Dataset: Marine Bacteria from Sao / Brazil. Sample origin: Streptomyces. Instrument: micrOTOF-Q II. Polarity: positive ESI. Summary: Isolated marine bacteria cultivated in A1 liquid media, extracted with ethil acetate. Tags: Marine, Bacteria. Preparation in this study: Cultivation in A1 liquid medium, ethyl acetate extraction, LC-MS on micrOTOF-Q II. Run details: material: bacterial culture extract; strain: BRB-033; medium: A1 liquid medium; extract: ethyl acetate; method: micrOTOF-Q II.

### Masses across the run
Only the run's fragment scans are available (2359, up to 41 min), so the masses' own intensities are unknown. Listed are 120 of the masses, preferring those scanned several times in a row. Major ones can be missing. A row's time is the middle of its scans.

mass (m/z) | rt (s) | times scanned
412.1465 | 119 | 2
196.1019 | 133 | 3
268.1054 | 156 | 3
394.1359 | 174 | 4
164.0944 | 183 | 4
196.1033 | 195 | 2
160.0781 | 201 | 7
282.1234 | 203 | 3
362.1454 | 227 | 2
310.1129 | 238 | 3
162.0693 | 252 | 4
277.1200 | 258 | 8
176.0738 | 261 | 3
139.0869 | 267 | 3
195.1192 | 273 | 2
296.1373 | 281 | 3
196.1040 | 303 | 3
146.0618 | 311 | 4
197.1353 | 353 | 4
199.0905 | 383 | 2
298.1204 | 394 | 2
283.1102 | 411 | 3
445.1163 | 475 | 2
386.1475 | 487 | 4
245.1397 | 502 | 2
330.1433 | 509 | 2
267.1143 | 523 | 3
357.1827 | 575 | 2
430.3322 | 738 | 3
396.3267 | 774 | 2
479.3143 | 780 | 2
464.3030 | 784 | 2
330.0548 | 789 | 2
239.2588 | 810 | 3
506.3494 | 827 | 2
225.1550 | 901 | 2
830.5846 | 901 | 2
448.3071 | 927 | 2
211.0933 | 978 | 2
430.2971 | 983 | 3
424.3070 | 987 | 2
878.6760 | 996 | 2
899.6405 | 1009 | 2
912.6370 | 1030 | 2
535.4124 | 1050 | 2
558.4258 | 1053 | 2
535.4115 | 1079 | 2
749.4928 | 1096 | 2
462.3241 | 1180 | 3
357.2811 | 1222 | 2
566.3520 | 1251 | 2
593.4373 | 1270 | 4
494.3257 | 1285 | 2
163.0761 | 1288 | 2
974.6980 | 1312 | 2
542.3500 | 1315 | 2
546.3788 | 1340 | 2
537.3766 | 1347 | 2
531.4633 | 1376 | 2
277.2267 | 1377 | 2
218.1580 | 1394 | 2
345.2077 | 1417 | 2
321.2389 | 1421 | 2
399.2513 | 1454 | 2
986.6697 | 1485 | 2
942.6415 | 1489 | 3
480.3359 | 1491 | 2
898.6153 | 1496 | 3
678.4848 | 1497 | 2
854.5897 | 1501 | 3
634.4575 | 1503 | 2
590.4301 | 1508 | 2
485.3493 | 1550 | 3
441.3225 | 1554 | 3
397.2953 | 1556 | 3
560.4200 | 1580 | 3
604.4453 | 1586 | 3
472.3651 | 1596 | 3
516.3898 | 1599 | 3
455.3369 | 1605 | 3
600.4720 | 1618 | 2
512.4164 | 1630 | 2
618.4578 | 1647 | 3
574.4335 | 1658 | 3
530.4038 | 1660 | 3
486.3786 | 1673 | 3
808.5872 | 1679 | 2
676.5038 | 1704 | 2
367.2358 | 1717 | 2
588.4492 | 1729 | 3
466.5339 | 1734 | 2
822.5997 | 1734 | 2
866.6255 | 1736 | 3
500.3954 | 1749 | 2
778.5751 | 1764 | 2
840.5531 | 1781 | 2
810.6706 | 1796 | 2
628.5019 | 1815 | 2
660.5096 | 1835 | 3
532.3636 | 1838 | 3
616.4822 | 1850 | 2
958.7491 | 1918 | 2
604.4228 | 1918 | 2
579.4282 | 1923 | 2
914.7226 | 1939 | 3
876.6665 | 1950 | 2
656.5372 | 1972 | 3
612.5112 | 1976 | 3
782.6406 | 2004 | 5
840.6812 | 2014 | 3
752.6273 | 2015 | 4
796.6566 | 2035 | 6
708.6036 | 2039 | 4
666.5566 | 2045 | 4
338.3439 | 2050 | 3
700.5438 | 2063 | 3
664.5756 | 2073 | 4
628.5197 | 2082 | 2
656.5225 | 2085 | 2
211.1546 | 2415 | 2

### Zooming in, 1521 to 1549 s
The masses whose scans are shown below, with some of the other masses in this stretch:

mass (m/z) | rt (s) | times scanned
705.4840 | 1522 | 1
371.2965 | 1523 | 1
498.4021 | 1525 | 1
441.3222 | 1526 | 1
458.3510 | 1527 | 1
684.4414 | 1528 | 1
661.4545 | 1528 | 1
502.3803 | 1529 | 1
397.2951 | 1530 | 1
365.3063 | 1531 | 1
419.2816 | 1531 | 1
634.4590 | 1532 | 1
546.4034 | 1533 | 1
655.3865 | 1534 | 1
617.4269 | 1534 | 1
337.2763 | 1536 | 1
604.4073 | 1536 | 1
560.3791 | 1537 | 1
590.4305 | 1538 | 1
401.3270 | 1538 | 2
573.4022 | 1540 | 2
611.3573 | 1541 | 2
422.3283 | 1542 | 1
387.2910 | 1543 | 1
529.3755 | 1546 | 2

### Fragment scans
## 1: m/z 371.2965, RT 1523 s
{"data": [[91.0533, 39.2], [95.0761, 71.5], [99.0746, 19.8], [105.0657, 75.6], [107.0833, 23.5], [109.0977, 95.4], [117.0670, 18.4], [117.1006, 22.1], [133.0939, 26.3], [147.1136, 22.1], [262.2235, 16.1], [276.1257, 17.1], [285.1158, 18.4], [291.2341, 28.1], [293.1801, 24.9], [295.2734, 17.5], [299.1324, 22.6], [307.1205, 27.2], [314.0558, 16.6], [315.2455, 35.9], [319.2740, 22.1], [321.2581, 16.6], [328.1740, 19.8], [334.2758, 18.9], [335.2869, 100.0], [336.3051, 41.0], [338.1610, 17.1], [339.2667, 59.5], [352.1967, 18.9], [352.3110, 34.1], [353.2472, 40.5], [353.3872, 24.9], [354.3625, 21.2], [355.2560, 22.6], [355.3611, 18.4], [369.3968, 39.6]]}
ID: Precursor loses CH4O to 339.2667. Small ions: 117.1006 C5H13N2O+.

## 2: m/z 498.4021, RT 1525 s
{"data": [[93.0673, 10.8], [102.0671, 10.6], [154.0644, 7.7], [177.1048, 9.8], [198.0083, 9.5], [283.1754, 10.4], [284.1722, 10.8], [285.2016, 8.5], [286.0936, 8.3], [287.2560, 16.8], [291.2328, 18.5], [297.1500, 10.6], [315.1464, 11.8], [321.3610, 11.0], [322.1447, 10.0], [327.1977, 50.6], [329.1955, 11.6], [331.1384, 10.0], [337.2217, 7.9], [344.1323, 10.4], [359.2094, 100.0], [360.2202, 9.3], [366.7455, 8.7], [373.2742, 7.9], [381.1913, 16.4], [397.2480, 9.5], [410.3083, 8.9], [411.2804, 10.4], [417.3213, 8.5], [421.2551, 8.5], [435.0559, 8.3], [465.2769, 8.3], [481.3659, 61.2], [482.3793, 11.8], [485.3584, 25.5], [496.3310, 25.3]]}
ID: Best ion formula, uncertain: C25H56NO8+. A better scan would help confirm this. Much of the strong signal is not assigned to this ion.

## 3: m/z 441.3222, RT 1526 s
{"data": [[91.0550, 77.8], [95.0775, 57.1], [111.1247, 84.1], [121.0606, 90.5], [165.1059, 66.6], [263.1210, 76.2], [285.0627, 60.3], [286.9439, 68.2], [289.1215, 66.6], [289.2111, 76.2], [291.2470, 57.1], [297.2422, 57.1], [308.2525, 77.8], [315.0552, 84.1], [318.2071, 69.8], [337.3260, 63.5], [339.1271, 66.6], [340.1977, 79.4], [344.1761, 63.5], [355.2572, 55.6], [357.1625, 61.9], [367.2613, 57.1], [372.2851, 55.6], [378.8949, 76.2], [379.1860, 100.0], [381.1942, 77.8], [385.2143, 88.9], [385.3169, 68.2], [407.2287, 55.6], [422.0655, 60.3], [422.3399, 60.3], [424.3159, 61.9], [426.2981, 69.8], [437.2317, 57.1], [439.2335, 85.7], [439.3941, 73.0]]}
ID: Best ion formula, uncertain: C25H45O6+. Another ion of the same compound would help confirm this. Much of the strong signal is not assigned to this ion.

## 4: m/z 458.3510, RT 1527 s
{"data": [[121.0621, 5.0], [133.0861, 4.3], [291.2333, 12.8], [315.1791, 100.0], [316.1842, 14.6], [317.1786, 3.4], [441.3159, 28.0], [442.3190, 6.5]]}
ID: C25H48NO6+; most likely C25H44O6 as [M+NH4]+. No structure assigned.
Candidates for C25H44O6 [M+NH4]+, with the chance of each:
CCCCCCC(C)(C)c1ccc(OCCOCCOCCOCCOCCO)cc1 0.26
CCCCCCCCCc1ccc(OCCOCCOCCOCCOCCO)cc1 0.11
CCCCCC(C)(CC)c1ccc(OCCOCCOCCOCCOCCO)cc1 0.04
other 0.59
Fragment ions:
m/z 441.3159 C25H45O6+ (NH3 lost)
m/z 315.1791 C16H27O6+ (C9H21N lost)

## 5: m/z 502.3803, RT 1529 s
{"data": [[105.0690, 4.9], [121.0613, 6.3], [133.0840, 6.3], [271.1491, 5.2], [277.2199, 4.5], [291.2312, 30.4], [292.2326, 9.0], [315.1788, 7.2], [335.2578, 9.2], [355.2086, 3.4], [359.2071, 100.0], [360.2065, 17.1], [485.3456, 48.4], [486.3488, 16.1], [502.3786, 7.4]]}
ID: C27H52NO7+; most likely C27H48O7 as [M+NH4]+. No structure assigned.
Candidates for C27H48O7 [M+NH4]+, with the chance of each:
CCCCCCC(C)(C)c1ccc(OCCOCCOCCOCCOCCOCCO)cc1 0.16
CCCCCCCCCc1ccc(OCCOCCOCCOCCOCCOCCO)cc1 0.04
other 0.80
Fragment ions:
m/z 485.3456 C27H49O7+ (NH3 lost)
m/z 359.2071 C18H31O7+ (C9H21N lost)
m/z 315.1788 C16H27O6+ (C11H25NO lost)
m/z 105.0690 C8H9+

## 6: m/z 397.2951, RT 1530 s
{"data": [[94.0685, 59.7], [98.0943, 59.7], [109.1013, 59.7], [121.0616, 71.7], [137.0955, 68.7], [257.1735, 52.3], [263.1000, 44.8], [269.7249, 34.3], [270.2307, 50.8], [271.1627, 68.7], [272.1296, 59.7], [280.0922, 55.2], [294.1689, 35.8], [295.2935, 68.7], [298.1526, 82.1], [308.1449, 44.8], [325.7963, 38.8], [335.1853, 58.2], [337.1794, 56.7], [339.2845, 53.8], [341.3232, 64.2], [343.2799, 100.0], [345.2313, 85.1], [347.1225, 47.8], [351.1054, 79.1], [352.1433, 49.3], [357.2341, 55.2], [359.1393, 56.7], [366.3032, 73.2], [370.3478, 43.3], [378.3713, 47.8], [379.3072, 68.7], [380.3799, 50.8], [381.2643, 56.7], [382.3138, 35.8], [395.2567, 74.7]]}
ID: Small ions: 109.1013 C8H13+, 98.0943 C6H12N+.

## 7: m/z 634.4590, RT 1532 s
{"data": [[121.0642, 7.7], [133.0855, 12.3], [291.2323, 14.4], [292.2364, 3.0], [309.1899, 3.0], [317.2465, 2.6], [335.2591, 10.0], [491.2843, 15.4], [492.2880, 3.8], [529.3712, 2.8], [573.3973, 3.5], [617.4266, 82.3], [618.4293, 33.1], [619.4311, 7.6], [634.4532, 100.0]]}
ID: Tentatively Nonoxynol-9, CCCCCCCCCc1ccc(OCCOCCOCCOCCOCCOCCOCCOCCOCCO)cc1 (C33H60O10, [M+NH4]+).
Candidates for C33H60O10 [M+NH4]+, with the chance of each:
Nonoxynol-9, CCCCCCCCCc1ccc(OCCOCCOCCOCCOCCOCCOCCOCCOCCO)cc1 0.53
CCC(C)CCC(CC)c1ccc(OCCOCCOCCOCCOCCOCCOCCOCCOCCO)cc1 0.08
CCC(C)CC(C)(CC)c1ccc(OCCOCCOCCOCCOCCOCCOCCOCCOCCO)cc1 0.07
CCCCCCC(C)(C)c1ccc(OCCOCCOCCOCCOCCOCCOCCOCCOCCO)cc1 0.03
other 0.29
Fragment ions:
m/z 634.4532 precursor
m/z 617.4266 C33H61O10+ (NH3 lost)
m/z 573.3973 C31H57O9+ (C2H7NO lost)
m/z 491.2843 C24H43O10+ (C9H21N lost)
m/z 291.2323 C19H31O2+
m/z 133.0855 C6H13O3+
m/z 121.0642 C8H9O+

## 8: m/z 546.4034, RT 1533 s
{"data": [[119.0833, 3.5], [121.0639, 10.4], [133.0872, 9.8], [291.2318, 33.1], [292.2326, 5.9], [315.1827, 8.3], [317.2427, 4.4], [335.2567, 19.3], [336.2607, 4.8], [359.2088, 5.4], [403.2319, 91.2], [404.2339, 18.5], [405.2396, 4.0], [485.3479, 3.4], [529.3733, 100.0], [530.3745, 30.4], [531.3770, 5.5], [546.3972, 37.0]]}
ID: C29H56NO8+; most likely C29H52O8 as [M+NH4]+. No structure assigned.
Candidates for C29H52O8 [M+NH4]+, with the chance of each:
CCCCCCC(C)(C)c1ccc(OCCOCCOCCOCCOCCOCCOCCO)cc1 0.08
CCCCCCCCCc1ccc(OCCOCCOCCOCCOCCOCCOCCO)cc1 0.05
other 0.87
Fragment ions:
m/z 546.3972 precursor
m/z 529.3733 C29H53O8+ (NH3 lost)
m/z 403.2319 C20H35O8+ (C9H21N lost)
m/z 291.2318 C19H31O2+
m/z 121.0639 C8H9O+

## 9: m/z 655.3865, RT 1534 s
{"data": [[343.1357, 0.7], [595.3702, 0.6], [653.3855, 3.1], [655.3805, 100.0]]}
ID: Comes out with scan 7, and the two masses fit one molecule, C33H60O10, as [M+NH4]+ there and [M+K]+ here. That would make the ion C33H60KO10+.

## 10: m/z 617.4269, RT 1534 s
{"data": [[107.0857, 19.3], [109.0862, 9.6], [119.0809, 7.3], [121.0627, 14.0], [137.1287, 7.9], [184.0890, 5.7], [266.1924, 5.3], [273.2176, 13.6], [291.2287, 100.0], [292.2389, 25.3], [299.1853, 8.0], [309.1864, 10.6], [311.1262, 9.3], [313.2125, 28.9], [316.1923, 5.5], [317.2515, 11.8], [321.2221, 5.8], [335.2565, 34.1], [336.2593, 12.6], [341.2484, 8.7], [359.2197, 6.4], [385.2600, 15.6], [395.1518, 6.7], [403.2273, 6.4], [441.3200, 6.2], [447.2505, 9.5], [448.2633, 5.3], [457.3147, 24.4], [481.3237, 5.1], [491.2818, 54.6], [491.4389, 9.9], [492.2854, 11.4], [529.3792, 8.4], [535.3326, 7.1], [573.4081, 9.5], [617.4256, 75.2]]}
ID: Tentatively Nonoxynol-9, CCCCCCCCCc1ccc(OCCOCCOCCOCCOCCOCCOCCOCCOCCO)cc1 (C33H60O10, [M+H]+).
Candidates for C33H60O10 [M+H]+, with the chance of each:
Nonoxynol-9, CCCCCCCCCc1ccc(OCCOCCOCCOCCOCCOCCOCCOCCOCCO)cc1 0.57
CCCCCCCCCc1ccccc1OCCOCCOCCOCCOCCOCCOCCOCCOCCO 0.05
CCCCCCCCCc1ccc(C(O)COCCOCCOCCOCCOCCOCCOCCOCCO)cc1 0.04
other 0.34
Fragment ions:
m/z 617.4256 precursor
m/z 491.2818 C24H43O10+ (C9H18 lost)
m/z 457.3147 C25H45O7+ (C8H16O3 lost)
m/z 441.3200 C25H45O6+ (C8H16O4 lost)
m/z 403.2273 C20H35O8+
m/z 385.2600 C21H37O6+
m/z 335.2565 C21H35O3+
m/z 313.2125 C21H29O2+
m/z 311.1262 C19H19O4+
m/z 299.1853 C16H27O5+
m/z 291.2287 C19H31O2+
m/z 273.2176 C19H29O+
m/z 121.0627 C8H9O+
m/z 107.0857 C8H11+

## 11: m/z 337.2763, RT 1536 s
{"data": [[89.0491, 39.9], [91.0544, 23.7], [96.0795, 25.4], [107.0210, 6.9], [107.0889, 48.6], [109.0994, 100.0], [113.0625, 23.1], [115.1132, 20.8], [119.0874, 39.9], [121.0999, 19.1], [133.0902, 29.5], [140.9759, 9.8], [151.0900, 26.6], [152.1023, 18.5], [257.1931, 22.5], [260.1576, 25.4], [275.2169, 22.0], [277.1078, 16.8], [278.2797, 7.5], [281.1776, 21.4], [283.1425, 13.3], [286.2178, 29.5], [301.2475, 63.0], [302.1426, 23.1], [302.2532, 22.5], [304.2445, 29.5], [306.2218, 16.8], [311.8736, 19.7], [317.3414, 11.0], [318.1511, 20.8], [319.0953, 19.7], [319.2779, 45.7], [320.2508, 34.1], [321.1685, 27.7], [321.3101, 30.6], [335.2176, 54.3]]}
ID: Tentatively Pregnanetriol, CC(O)C1(O)CCC2C3CCC4CC(O)CCC4(C)C3CCC21C (C21H36O3, [M+H]+). Much of the strong signal is not assigned to this ion.

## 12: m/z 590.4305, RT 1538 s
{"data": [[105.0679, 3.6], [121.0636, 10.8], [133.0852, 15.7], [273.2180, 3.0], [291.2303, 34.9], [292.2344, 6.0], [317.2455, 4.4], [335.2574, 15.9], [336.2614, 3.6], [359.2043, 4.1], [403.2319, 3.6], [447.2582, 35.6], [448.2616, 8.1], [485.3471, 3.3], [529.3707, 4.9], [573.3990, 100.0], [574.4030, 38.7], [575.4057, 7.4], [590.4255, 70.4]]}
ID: Best ion formula, uncertain: C31H60NO9+.
Candidates for C31H56O9 [M+NH4]+, with the chance of each:
CCCCCCCCCc1ccc(OCCOCCOCCOCCOCCOCCOCCOCCO)cc1 0.13
CCCCCCC(C)(C)c1ccc(OCCOCCOCCOCCOCCOCCOCCOCCO)cc1 0.07
other 0.80
Fragment ions:
m/z 590.4255 precursor
m/z 573.3990 C31H57O9+ (NH3 lost)
m/z 529.3707 C29H53O8+ (C2H7NO lost)
m/z 447.2582 C22H39O9+ (C9H21N lost)
m/z 359.2043 C18H31O7+
m/z 317.2455 C21H33O2+
m/z 291.2303 C19H31O2+
m/z 121.0636 C8H9O+

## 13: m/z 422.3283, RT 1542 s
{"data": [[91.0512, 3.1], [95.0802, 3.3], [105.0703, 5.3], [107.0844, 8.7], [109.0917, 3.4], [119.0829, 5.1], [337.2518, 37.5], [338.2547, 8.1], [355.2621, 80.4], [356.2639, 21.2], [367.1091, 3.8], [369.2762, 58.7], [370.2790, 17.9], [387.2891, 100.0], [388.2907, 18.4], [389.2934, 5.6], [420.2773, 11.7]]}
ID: C25H44NO4+; most likely C25H40O4 as [M+NH4]+. No structure assigned. Class: Steroids and steroid derivatives.
Candidates for C25H40O4 [M+NH4]+, with the chance of each:
COC(=O)CCC(C)C1CCC2C3CCC4CC(=O)CCC4(C)C3CC(O)C12C 0.24
7b-Hydroxy-3-oxo-5b-cholan-24-oate, COC(=O)CCC(C)C1CCC2C3C(O)CC4CC(=O)CCC4(C)C3CCC12C 0.09
COC(=O)CCC(C)C1CCC2C3CCC4CC(O)CCC4(C)C3C3OC3C12C 0.08
COC(=O)CCC(C)C1CCC2C3CCC4CC(O)CCC4(C)C34OC4CC12C 0.06
other 0.53
Fragment ions:
m/z 387.2891 C25H39O3+ (H2O + NH3 lost)
m/z 369.2762 C25H37O2+ (2 H2O + NH3 lost)
m/z 355.2621 C24H35O2+
m/z 337.2518 C24H33O+
m/z 107.0844 C8H11+
m/z 105.0703 C8H9+

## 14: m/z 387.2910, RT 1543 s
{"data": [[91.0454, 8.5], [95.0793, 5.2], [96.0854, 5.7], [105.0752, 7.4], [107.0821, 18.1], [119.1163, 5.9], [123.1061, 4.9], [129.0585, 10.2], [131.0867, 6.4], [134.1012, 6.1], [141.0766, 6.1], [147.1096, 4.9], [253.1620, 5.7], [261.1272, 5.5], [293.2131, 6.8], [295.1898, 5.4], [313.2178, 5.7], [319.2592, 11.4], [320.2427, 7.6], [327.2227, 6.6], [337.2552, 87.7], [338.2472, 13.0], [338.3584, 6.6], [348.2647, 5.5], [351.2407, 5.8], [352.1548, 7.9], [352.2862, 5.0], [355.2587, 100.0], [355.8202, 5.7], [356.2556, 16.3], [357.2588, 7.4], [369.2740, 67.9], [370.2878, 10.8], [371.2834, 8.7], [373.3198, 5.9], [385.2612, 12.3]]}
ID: Appears at about the same time as scan 13, and the two masses fit one molecule, C25H40O4, as [M+NH4]+ there and [M+H-H2O]+ here. That would make the ion C25H39O3+.
Fragment ions:
m/z 369.2740 C25H37O2+ (H2O lost)
m/z 355.2587 C24H35O2+ (CH4O lost)
m/z 319.2592 C21H35O2+ (C4H4O lost)
m/z 313.2178 C21H29O2+ (C4H10O lost)
m/z 131.0867 C10H11+

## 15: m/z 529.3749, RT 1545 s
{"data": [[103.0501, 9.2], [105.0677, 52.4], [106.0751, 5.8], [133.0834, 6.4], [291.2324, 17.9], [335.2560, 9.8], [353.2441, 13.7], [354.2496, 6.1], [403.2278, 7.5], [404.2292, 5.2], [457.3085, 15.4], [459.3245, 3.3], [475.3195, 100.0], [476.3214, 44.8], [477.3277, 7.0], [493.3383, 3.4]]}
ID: Best ion formula, uncertain: C29H53O8+. Another ion of the same compound would help confirm this.
Fragment ions:
m/z 475.3195 C25H47O8+ (C4H6 lost)
m/z 457.3085 C25H45O7+ (C4H8O lost)
m/z 403.2278 C20H35O8+ (C9H18 lost)
m/z 335.2560 C21H35O3+ (C8H18O5 lost)
m/z 291.2324 C19H31O2+
m/z 105.0677 C8H9+

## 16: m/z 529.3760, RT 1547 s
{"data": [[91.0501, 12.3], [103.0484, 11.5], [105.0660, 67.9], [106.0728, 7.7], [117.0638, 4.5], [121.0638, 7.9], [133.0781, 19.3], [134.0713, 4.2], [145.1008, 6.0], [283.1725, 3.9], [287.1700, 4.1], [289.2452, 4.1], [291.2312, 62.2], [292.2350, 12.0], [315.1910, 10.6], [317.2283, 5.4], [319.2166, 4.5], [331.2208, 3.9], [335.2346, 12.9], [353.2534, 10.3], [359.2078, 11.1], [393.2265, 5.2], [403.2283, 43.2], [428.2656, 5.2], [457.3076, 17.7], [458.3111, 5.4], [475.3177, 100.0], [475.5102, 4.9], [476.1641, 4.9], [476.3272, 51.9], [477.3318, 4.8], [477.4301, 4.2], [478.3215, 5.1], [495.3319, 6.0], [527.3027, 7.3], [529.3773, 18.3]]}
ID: Best ion formula, uncertain: C29H53O8+. Another ion of the same compound would help confirm this. Much of the strong signal is not assigned to this ion.

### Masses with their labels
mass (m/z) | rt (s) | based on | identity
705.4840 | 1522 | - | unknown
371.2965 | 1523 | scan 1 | unknown
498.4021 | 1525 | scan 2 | tentatively C25H56NO8+ (the spectrum may be mixed)
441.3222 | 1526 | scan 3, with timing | probably [M+H]+ of the molecule that gives 458.3510 (C25H44O6)
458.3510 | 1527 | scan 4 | probably C25H44O6 [M+NH4]+
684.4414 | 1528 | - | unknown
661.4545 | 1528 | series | probably a PEG-type polymer or detergent, one of a series with steps of C2H4O
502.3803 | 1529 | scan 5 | probably C27H48O7 [M+NH4]+, in a PEG-type series, so probably a contaminant
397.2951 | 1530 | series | probably a PEG-type polymer or detergent, one of a series with steps of C2H4O
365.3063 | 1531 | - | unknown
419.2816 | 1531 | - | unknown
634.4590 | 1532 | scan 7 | tentatively Nonoxynol-9, C33H60O10 [M+NH4]+, usually a lab contaminant
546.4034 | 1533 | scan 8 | probably C29H52O8 [M+NH4]+, in a PEG-type series, so probably a contaminant
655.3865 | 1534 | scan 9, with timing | probably [M+K]+ of the molecule that gives 617.4269 (tentatively Nonoxynol-9), usually a lab contaminant
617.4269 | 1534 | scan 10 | tentatively Nonoxynol-9, C33H60O10 [M+H]+, usually a lab contaminant
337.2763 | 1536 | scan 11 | tentatively Pregnanetriol, C21H36O3 [M+H]+ (the spectrum may be mixed)
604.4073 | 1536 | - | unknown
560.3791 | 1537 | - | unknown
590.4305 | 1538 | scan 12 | tentatively C31H60NO9+
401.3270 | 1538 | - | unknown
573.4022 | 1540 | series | probably a PEG-type polymer or detergent, one of a series with steps of C2H4O
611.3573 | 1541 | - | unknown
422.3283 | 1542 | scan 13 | probably C25H40O4 [M+NH4]+
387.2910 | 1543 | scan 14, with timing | probably [M+H-H2O]+ of the molecule that gives 422.3283 (C25H40O4)
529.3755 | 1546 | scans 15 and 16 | tentatively C29H53O8+, in a PEG-type series, so probably a contaminant

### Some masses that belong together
- At 1527 s, 2 masses probably come from one molecule, C25H44O6: 458.3510 [M+NH4]+ and 441.3222 [M+H]+.
- At 1534 s, 2 masses probably come from one molecule, tentatively Nonoxynol-9 (C33H60O10), usually a lab contaminant: 617.4269 [M+H]+ and 655.3865 [M+K]+.
- At 1542 s, 2 masses probably come from one molecule, C25H40O4: 422.3283 [M+NH4]+ and 387.2910 [M+H-H2O]+.